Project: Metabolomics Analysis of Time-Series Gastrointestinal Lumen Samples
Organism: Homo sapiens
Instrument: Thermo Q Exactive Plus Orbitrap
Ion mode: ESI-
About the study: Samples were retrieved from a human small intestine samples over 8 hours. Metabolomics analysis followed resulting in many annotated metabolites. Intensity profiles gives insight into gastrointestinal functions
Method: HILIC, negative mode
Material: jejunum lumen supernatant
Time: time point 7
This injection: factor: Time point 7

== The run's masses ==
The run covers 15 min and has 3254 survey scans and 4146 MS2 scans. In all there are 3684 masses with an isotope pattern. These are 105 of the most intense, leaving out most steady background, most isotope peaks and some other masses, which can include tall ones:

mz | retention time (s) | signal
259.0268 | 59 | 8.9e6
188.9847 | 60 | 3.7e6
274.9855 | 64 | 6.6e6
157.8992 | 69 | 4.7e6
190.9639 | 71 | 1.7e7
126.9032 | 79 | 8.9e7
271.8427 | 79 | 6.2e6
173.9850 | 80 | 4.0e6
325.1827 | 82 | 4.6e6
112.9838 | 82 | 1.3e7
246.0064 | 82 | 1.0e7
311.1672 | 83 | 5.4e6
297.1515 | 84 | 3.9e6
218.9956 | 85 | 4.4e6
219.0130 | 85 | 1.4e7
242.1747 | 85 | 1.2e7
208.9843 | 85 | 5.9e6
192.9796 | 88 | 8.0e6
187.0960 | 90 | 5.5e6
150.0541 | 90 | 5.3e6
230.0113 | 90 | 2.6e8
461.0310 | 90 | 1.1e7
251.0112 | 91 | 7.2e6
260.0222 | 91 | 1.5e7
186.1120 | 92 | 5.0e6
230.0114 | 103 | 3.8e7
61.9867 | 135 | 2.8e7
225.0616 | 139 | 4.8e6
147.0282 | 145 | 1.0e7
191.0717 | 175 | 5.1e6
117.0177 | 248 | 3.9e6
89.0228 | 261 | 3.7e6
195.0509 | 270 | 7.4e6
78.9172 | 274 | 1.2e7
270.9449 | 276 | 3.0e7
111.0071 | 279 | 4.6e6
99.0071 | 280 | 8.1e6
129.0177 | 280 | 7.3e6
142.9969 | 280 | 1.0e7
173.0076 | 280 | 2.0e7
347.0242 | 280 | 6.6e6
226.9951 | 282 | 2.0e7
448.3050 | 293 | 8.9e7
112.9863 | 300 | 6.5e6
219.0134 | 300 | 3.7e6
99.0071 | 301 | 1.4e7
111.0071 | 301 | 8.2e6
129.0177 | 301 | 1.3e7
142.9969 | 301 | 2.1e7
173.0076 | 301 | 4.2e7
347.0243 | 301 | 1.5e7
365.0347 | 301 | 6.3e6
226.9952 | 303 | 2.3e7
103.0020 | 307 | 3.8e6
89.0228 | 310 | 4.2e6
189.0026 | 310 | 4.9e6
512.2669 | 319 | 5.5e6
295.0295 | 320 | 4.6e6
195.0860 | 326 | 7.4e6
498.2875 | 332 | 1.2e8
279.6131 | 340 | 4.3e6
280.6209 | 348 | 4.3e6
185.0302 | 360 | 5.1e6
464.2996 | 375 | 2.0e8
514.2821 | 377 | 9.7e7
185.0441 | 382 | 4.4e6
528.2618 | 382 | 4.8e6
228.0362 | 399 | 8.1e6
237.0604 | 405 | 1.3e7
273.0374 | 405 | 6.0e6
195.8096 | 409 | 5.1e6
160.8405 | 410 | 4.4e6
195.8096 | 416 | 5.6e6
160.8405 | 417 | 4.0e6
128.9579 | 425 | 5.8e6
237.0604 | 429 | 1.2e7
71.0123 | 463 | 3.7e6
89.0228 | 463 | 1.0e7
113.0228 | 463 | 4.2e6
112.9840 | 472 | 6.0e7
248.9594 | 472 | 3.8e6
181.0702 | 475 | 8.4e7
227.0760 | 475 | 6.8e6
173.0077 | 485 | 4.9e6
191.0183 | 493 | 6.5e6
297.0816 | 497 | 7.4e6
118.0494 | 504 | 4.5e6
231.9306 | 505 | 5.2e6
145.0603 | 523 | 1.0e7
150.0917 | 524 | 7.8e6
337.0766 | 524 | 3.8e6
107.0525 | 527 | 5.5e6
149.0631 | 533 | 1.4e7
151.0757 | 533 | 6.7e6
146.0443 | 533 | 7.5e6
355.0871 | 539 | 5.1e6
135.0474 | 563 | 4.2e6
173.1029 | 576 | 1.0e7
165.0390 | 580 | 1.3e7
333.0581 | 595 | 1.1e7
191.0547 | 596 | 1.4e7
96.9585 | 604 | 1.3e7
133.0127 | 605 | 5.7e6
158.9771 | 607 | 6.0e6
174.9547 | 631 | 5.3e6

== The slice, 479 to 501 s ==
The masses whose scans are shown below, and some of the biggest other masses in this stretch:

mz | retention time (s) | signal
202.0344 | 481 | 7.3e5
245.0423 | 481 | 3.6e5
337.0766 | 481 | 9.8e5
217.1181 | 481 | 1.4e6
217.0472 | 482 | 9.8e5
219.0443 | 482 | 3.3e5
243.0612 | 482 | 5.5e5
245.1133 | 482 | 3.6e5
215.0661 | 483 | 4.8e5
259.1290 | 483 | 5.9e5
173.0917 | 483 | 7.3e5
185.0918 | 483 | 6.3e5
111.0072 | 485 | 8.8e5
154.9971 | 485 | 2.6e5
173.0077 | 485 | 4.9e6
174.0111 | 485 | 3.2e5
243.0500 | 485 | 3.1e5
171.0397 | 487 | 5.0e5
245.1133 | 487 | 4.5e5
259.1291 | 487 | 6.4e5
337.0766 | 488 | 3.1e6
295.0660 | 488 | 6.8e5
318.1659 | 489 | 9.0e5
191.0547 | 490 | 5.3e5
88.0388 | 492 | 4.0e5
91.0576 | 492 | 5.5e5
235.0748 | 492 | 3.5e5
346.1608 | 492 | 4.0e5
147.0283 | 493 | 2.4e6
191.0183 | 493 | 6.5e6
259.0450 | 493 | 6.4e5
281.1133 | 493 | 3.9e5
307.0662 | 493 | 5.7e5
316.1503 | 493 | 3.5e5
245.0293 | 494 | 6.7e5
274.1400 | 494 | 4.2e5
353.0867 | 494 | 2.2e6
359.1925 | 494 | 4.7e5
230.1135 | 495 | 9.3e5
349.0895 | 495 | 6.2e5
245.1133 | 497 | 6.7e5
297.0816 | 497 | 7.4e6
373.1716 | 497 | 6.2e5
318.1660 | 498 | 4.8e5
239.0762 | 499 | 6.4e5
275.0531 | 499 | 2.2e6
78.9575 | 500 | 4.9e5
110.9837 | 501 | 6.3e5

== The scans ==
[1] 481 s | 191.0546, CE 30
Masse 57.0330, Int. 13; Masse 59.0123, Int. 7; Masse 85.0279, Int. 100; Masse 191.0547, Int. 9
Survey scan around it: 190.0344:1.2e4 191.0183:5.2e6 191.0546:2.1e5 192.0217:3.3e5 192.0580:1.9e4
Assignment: [M-H]- of C7H12O6, probably Quinic acid, O=C(O)C1(O)CC(O)C(O)C(O)C1. The spectrum may be mixed.
Chance of each structure for C7H12O6 [M-H]-:
  0.78 Quinic acid, O=C(O)C1(O)CC(O)C(O)C(O)C1
  0.22 something else
Peaks:
  m/z 57.0330 C3H5O-
  m/z 59.0123 C2H3O2- acetate or sugar cross-ring ion
  m/z 85.0279 C4H5O2-
  m/z 191.0547 precursor

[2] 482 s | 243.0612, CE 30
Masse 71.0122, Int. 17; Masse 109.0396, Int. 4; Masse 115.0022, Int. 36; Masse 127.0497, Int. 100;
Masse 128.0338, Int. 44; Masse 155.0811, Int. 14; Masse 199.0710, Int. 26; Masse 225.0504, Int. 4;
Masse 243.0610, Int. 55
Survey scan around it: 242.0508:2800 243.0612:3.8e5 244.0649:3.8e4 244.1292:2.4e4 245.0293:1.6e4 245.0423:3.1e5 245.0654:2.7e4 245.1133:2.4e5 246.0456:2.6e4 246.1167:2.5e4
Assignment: Ion formula C9H11N2O6-; adduct and structure open. Class: Peptidomimetics.
Peaks:
  m/z 71.0122 C3H3O2-
  m/z 109.0396 C5H5N2O-
  m/z 115.0022 C4H3O4-
  m/z 127.0497 C5H7N2O2-
  m/z 128.0338 C5H6NO3-
  m/z 155.0811 C7H11N2O2- loss of C2O4
  m/z 199.0710 C8H11N2O4- loss of CO2
  m/z 225.0504 C9H9N2O5- loss of H2O
  m/z 243.0610 precursor

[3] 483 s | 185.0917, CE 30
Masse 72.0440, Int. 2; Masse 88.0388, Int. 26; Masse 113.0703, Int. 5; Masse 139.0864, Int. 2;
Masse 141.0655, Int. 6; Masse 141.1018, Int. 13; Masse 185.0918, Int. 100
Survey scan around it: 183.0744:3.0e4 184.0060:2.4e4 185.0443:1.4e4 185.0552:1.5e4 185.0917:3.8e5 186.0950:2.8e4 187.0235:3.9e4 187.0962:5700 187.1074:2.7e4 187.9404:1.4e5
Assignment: Ion formula C8H13N2O3-; adduct and structure open. Class: Carboxylic acids and derivatives.
Peaks:
  m/z 72.0440 C3H6NO-
  m/z 88.0388 C3H6NO2- loss of C5H7NO
  m/z 113.0703 C5H9N2O- loss of C3H4O2
  m/z 139.0864 C7H11N2O- loss of CH2O2
  m/z 141.0655 C6H9N2O2- loss of C2H4O
  m/z 141.1018 C7H13N2O- loss of CO2
  m/z 185.0918 precursor

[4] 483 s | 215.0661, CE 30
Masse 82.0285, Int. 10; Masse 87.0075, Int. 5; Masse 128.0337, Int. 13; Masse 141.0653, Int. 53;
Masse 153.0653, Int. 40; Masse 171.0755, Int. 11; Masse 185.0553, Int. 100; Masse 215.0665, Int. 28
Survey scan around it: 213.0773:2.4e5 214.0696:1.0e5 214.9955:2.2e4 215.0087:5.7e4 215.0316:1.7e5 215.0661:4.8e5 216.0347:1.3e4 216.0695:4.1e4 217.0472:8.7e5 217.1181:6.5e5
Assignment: Likely O=C1CCC(C(=O)NC(CO)C(=O)O)N1 or a close isomer (C8H12N2O5, [M-H]-). Class: Carboxylic acids and derivatives.
Peaks:
  m/z 82.0285 C4H4NO-
  m/z 87.0075 C3H3O3-
  m/z 128.0337 C5H6NO3- loss of C3H5NO2
  m/z 141.0653 C6H9N2O2- loss of C2H2O3
  m/z 153.0653 C7H9N2O2- loss of CH2O3
  m/z 171.0755 C7H11N2O3- loss of CO2
  m/z 185.0553 C7H9N2O4- loss of CH2O
  m/z 215.0665 precursor

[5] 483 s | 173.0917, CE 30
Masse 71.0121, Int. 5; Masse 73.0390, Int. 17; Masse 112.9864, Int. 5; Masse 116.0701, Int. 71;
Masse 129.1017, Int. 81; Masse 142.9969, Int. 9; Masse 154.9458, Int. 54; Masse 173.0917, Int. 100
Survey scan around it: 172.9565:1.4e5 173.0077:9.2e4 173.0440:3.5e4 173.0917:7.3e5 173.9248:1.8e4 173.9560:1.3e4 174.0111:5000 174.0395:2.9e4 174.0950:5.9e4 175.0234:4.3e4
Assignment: Likely formula C7H14N2O3 ([M-H]-, ion C7H13N2O3-). Class: Carboxylic acids and derivatives. A better scan would help confirm this.
Peaks:
  m/z 71.0121 C3H3O2-
  m/z 73.0390 C2H5N2O-
  m/z 116.0701 C5H10NO2- loss of C2H3NO
  m/z 129.1017 C6H13N2O- loss of CO2
  m/z 173.0917 precursor

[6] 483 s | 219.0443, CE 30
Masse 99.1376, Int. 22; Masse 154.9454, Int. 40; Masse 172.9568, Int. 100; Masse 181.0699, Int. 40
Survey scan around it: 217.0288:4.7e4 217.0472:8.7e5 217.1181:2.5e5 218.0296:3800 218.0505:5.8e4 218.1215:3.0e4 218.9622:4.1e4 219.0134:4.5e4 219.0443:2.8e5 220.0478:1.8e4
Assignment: Best ion formula, uncertain: C6H14ClO6-. What was isolated is the M+2 isotope of that ion.

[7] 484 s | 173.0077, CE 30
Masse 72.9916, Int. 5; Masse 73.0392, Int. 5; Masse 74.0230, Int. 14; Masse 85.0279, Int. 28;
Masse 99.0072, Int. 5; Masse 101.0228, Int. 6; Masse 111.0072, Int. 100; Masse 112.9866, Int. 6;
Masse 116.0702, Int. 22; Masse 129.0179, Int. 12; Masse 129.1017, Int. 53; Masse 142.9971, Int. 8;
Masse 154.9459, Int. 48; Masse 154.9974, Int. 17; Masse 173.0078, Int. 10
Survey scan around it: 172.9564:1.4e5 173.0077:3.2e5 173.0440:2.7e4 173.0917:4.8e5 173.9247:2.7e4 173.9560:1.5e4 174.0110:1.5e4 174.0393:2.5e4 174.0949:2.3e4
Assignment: Likely formula C6H6O6 ([M-H]-, ion C6H5O6-). The spectrum may be mixed.
Peaks:
  m/z 72.9916 C2HO3-
  m/z 85.0279 C4H5O2- loss of C2O4
  m/z 99.0072 C4H3O3- loss of C2H2O3
  m/z 101.0228 C4H5O3- loss of C2O3
  m/z 111.0072 C5H3O3- loss of CH2O3
  m/z 112.9866 C4HO4- loss of C2H4O2
  m/z 129.0179 C5H5O4- loss of CO2
  m/z 142.9971 C5H3O5- loss of CH2O
  m/z 173.0078 precursor

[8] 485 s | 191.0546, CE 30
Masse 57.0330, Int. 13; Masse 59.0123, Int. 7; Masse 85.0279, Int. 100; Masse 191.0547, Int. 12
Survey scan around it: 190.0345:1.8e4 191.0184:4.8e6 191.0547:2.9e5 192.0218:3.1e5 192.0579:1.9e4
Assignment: [M-H]- of C7H12O6, probably Quinic acid, O=C(O)C1(O)CC(O)C(O)C(O)C1. The spectrum may be mixed.
Chance of each structure for C7H12O6 [M-H]-:
  0.80 Quinic acid, O=C(O)C1(O)CC(O)C(O)C(O)C1
  0.20 something else
Peaks:
  m/z 57.0330 C3H5O-
  m/z 59.0123 C2H3O2- acetate or sugar cross-ring ion
  m/z 85.0279 C4H5O2-
  m/z 191.0547 precursor

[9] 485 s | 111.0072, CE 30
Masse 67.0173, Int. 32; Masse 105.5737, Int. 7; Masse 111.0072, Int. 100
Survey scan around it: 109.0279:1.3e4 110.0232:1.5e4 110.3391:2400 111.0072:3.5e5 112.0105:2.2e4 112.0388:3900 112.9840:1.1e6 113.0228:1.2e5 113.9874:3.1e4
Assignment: Ion formula C5H3O3-; adduct and structure open. Possibly formed in the source.
Peaks:
  m/z 67.0173 C4H3O- loss of CO2
  m/z 111.0072 precursor

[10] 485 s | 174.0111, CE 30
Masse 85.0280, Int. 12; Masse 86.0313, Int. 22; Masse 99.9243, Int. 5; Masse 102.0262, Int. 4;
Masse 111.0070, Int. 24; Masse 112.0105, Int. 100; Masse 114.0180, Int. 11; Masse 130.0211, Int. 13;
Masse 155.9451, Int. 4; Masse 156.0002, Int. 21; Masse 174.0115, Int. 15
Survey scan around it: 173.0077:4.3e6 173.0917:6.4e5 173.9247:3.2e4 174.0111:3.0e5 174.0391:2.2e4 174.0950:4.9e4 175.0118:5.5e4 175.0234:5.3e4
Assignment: Ion formula C6H5O6-; adduct and structure open. What was isolated is the M+1 isotope of that ion.

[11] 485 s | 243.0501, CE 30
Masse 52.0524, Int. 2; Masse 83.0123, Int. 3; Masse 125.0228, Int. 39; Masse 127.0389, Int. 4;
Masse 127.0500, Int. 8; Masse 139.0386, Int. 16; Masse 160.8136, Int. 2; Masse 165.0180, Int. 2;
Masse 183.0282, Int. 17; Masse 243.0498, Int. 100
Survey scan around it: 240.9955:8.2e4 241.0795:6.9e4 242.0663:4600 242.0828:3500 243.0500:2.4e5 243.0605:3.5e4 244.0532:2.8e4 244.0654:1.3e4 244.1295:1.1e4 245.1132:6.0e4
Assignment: Best ion formula, uncertain: C10H11O7-.
Peaks:
  m/z 83.0123 C4H3O2-
  m/z 125.0228 C6H5O3-
  m/z 127.0389 C6H7O3-
  m/z 139.0386 C7H7O3-
  m/z 165.0180 C8H5O4- loss of C2H6O3
  m/z 183.0282 C8H7O5- loss of C2H4O2
  m/z 243.0498 precursor

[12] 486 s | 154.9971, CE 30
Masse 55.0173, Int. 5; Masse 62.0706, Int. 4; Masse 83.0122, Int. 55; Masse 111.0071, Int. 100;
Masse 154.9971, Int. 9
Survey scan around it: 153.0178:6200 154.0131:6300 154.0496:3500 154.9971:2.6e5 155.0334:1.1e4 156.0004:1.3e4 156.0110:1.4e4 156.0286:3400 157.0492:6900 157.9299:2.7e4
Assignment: Likely formula C6H4O5 ([M-H]-, ion C6H3O5-).
Chance of each structure for C6H4O5 [M-H]-:
  0.35 2,5-Furandicarboxylic acid, O=C(O)c1ccc(C(=O)O)o1
  0.21 2-hydroxy-6-oxopyran-4-carboxylic acid, O=C(O)c1cc(O)oc(=O)c1
  0.07 2,6-dioxo-3H-pyran-3-carboxylic acid, O=C1C=CC(C(=O)O)C(=O)O1
  0.07 2-(2,5-dioxofuran-3-yl)acetic acid, O=C(O)CC1=CC(=O)OC1=O
  0.30 something else
Peaks:
  m/z 55.0173 C3H3O- loss of C3O4
  m/z 83.0122 C4H3O2- loss of C2O3
  m/z 111.0071 C5H3O3- loss of CO2
  m/z 154.9971 precursor

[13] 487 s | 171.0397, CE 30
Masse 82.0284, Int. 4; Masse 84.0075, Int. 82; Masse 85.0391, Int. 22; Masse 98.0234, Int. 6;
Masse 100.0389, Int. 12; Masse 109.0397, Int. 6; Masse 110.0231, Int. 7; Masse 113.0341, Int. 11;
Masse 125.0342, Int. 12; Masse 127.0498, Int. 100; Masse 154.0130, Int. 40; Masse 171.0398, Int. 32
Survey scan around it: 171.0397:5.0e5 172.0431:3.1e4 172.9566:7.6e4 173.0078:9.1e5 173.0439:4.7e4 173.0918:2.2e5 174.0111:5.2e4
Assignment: Ion formula C6H7N2O4-; adduct and structure open. Class: Carboxylic acids and derivatives.
Peaks:
  m/z 82.0284 C4H4NO- loss of C2H3NO3
  m/z 84.0075 C3H2NO2- loss of C3H5NO2
  m/z 85.0391 C3H5N2O- loss of C3H2O3
  m/z 98.0234 C4H4NO2- loss of C2H3NO2
  m/z 100.0389 C4H6NO2- loss of C2HNO2
  m/z 109.0397 C5H5N2O- loss of CH2O3
  m/z 110.0231 C5H4NO2- loss of CH3NO2
  m/z 113.0341 C4H5N2O2- loss of C2H2O2
  m/z 125.0342 C5H5N2O2- loss of CH2O2
  m/z 127.0498 C5H7N2O2- loss of CO2
  m/z 154.0130 C6H4NO4- loss of NH3
  m/z 171.0398 precursor

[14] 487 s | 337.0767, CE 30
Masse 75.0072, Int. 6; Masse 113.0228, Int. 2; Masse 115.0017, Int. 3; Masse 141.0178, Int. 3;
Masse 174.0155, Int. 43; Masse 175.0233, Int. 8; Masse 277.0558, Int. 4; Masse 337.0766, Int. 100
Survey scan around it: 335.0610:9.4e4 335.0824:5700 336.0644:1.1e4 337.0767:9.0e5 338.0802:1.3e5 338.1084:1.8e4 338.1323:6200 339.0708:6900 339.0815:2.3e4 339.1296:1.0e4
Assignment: [M-H]- of C12H18O11; a weak lead is ascorbyl glucoside, O=C1OC(C(O)CO)C(O)=C1OC1OC(CO)C(O)C(O)C1O or something close to it.
Peaks:
  m/z 75.0072 C2H3O3-
  m/z 113.0228 C5H5O3-
  m/z 115.0017 C4H3O4-
  m/z 141.0178 C6H5O4-
  m/z 175.0233 C6H7O6-
  m/z 277.0558 C10H13O9- loss of C2H4O2
  m/z 337.0766 precursor

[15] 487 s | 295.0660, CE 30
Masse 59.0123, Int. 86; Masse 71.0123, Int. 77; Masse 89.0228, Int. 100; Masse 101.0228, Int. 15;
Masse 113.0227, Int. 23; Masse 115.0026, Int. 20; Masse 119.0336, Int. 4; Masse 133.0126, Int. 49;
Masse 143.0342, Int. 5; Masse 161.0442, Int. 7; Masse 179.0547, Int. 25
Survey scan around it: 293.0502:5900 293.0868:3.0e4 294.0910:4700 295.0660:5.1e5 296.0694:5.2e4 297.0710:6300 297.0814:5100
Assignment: Likely formula C10H16O10 ([M-H]-, ion C10H15O10-).
Chance of each structure for C10H16O10 [M-H]-:
  0.11 Malic acid-1-O-glucopyranoside, O=C(O)CC(OC1OC(CO)C(O)C(O)C1O)C(=O)O
  0.07 O=C(O)CC(O)C(=O)OCC1(O)OC(CO)C(O)C1O (in silico)
  0.07 O=C(O)CC(O)C(=O)OCC1OC(O)C(O)C(O)C1O
  0.05 O=CC(OC(=O)C(O)CC(=O)O)C(O)C(O)C(O)CO
  0.70 something else
Peaks:
  m/z 59.0123 C2H3O2-
  m/z 71.0123 C3H3O2-
  m/z 89.0228 C3H5O3-
  m/z 101.0228 C4H5O3-
  m/z 113.0227 C5H5O3-
  m/z 115.0026 C4H3O4-
  m/z 119.0336 C4H7O4-
  m/z 133.0126 C4H5O5-
  m/z 143.0342 C6H7O4-
  m/z 161.0442 C6H9O5-
  m/z 179.0547 C6H11O6-

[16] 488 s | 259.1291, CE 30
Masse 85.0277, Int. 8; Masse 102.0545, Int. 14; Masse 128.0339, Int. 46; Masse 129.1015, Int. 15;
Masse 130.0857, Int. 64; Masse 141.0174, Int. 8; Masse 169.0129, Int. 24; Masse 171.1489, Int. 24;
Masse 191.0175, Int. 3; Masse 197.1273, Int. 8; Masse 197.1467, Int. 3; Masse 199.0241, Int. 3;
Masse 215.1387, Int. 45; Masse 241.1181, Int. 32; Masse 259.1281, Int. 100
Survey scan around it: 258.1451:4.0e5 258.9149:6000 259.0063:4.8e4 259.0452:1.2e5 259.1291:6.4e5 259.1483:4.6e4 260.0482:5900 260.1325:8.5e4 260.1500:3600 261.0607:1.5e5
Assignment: [M-H]- of C11H20N2O5; a weak lead is Leu-Glu, CC(C)CC(N)C(=O)NC(CCC(=O)O)C(=O)O or something close to it. Class: Carboxylic acids and derivatives.
Chance of each structure for C11H20N2O5 [M-H]-:
  0.10 Leu-Glu, CC(C)CC(N)C(=O)NC(CCC(=O)O)C(=O)O
  0.07 Isoleucylglutamate, CCC(C)C(N)C(=O)NC(CCC(=O)O)C(=O)O
  0.83 something else
Peaks:
  m/z 85.0277 C4H5O2-
  m/z 102.0545 C4H8NO2-
  m/z 128.0339 C5H6NO3-
  m/z 129.1015 C6H13N2O-
  m/z 130.0857 C6H12NO2-
  m/z 141.0174 C6H5O4-
  m/z 171.1489 C9H19N2O- loss of C2O4
  m/z 197.1273 C10H17N2O2- loss of CH2O3
  m/z 215.1387 C10H19N2O3- loss of CO2
  m/z 241.1181 C11H17N2O4- loss of H2O
  m/z 259.1281 precursor

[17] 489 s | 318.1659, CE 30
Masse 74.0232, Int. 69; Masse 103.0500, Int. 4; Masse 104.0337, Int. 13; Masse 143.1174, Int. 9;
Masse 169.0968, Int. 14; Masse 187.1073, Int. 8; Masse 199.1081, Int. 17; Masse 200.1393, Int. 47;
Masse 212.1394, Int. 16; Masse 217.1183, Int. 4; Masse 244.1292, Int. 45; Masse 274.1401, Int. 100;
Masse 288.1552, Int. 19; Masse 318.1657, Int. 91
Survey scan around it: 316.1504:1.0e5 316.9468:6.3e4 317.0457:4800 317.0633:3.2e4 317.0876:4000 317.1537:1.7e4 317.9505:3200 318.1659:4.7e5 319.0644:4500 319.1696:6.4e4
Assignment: Ion formula C13H24N3O6-; adduct and structure open. Class: Polypeptides.
Peaks:
  m/z 74.0232 C2H4NO2-
  m/z 103.0500 C3H7N2O2-
  m/z 104.0337 C3H6NO3-
  m/z 143.1174 C7H15N2O-
  m/z 169.0968 C8H13N2O2-
  m/z 187.1073 C8H15N2O3-
  m/z 199.1081 C9H15N2O3-
  m/z 200.1393 C9H18N3O2-
  m/z 212.1394 C10H18N3O2-
  m/z 217.1183 C9H17N2O4-
  m/z 244.1292 C10H18N3O4- loss of C3H6O2
  m/z 274.1401 C11H20N3O5- loss of C2H4O
  m/z 288.1552 C12H22N3O5- loss of CH2O
  m/z 318.1657 precursor

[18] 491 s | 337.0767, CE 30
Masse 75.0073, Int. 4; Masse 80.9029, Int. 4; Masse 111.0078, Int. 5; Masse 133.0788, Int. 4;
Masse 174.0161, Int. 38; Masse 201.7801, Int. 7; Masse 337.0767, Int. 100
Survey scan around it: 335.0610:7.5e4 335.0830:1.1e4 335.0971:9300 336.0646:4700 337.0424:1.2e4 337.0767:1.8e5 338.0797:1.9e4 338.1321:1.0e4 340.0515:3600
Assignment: [M-H]- of C12H18O11; a weak lead is ascorbyl glucoside, O=C1OC(C(O)CO)C(O)=C1OC1OC(CO)C(O)C(O)C1O or something close to it.
Peaks:
  m/z 75.0073 C2H3O3-
  m/z 111.0078 C5H3O3-
  m/z 337.0767 precursor

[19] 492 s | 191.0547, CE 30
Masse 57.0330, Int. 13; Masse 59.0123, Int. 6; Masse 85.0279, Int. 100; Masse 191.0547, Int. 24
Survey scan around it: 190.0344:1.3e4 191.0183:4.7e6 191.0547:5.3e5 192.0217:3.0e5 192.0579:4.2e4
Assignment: Ion formula C7H11O6-; adduct and structure open. Possibly formed in the source.
Peaks:
  m/z 57.0330 C3H5O-
  m/z 59.0123 C2H3O2-
  m/z 85.0279 C4H5O2-
  m/z 191.0547 precursor

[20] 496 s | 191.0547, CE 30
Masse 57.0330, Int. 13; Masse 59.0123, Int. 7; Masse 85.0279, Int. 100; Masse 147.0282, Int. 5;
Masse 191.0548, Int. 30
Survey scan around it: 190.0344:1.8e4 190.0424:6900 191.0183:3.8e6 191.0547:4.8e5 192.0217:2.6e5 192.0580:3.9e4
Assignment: [M-H]- of C7H12O6, probably Quinic acid, O=C(O)C1(O)CC(O)C(O)C(O)C1. The spectrum may be mixed.
Chance of each structure for C7H12O6 [M-H]-:
  0.81 Quinic acid, O=C(O)C1(O)CC(O)C(O)C(O)C1
  0.19 something else
Peaks:
  m/z 57.0330 C3H5O-
  m/z 59.0123 C2H3O2- acetate or sugar cross-ring ion
  m/z 85.0279 C4H5O2-
  m/z 147.0282 C5H7O5- loss of C2H4O
  m/z 191.0548 precursor

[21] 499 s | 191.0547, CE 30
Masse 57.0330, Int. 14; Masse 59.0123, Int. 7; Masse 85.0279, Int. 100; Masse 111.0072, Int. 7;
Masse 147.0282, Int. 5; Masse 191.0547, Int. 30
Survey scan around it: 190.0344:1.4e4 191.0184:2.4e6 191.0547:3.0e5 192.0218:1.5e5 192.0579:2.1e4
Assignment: [M-H]- of C7H12O6, probably Quinic acid, O=C(O)C1(O)CC(O)C(O)C(O)C1. The spectrum may be mixed.
Chance of each structure for C7H12O6 [M-H]-:
  0.81 Quinic acid, O=C(O)C1(O)CC(O)C(O)C(O)C1
  0.19 something else
Peaks:
  m/z 57.0330 C3H5O-
  m/z 59.0123 C2H3O2- acetate or sugar cross-ring ion
  m/z 85.0279 C4H5O2-
  m/z 111.0072 C5H3O3-
  m/z 147.0282 C5H7O5- loss of C2H4O
  m/z 191.0547 precursor

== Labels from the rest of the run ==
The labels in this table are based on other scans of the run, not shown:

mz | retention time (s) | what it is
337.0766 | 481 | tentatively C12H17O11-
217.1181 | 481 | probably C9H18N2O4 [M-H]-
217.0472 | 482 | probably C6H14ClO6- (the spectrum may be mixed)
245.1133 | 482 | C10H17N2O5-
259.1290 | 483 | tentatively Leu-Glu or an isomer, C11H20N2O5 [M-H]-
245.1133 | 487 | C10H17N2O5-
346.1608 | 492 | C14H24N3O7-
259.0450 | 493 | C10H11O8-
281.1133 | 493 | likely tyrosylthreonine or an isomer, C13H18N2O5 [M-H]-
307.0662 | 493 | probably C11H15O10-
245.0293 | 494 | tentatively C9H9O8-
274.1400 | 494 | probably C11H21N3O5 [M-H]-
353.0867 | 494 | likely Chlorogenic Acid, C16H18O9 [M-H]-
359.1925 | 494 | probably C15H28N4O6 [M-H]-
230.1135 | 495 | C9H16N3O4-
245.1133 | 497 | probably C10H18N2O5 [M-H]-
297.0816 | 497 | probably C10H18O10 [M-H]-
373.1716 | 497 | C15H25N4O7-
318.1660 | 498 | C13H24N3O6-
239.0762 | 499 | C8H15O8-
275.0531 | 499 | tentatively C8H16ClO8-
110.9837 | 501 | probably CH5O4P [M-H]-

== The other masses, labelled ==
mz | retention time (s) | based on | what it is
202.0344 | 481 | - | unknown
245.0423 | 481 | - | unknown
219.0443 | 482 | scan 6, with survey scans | probably an isotope peak of 217.0472
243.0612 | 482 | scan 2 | C9H11N2O6-
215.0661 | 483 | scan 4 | likely O=C1CCC(C(=O)NC(CO)C(=O)O)N1 or an isomer, C8H12N2O5 [M-H]-
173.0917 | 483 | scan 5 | probably C7H14N2O3 [M-H]-
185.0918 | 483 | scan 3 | C8H13N2O3-
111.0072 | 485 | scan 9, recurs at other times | probably C5H3O3- (perhaps background, or a peak's tail)
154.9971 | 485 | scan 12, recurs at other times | probably C6H4O5 [M-H]- (perhaps background, or a peak's tail)
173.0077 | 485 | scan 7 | probably C6H6O6 [M-H]- (the spectrum may be mixed)
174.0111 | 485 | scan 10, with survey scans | probably an isotope peak of 173.0077
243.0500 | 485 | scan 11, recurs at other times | tentatively C10H11O7- (perhaps background, or a peak's tail)
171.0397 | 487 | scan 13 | C6H7N2O4-
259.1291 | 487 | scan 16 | tentatively Leu-Glu or an isomer, C11H20N2O5 [M-H]-
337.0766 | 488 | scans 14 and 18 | tentatively ascorbyl glucoside or an isomer, C12H18O11 [M-H]-
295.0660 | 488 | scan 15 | probably C10H16O10 [M-H]-
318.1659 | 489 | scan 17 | C13H24N3O6-
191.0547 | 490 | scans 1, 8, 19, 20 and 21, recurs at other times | likely Quinic acid, C7H12O6 [M-H]- (the spectrum may be mixed) (perhaps background, or a peak's tail)
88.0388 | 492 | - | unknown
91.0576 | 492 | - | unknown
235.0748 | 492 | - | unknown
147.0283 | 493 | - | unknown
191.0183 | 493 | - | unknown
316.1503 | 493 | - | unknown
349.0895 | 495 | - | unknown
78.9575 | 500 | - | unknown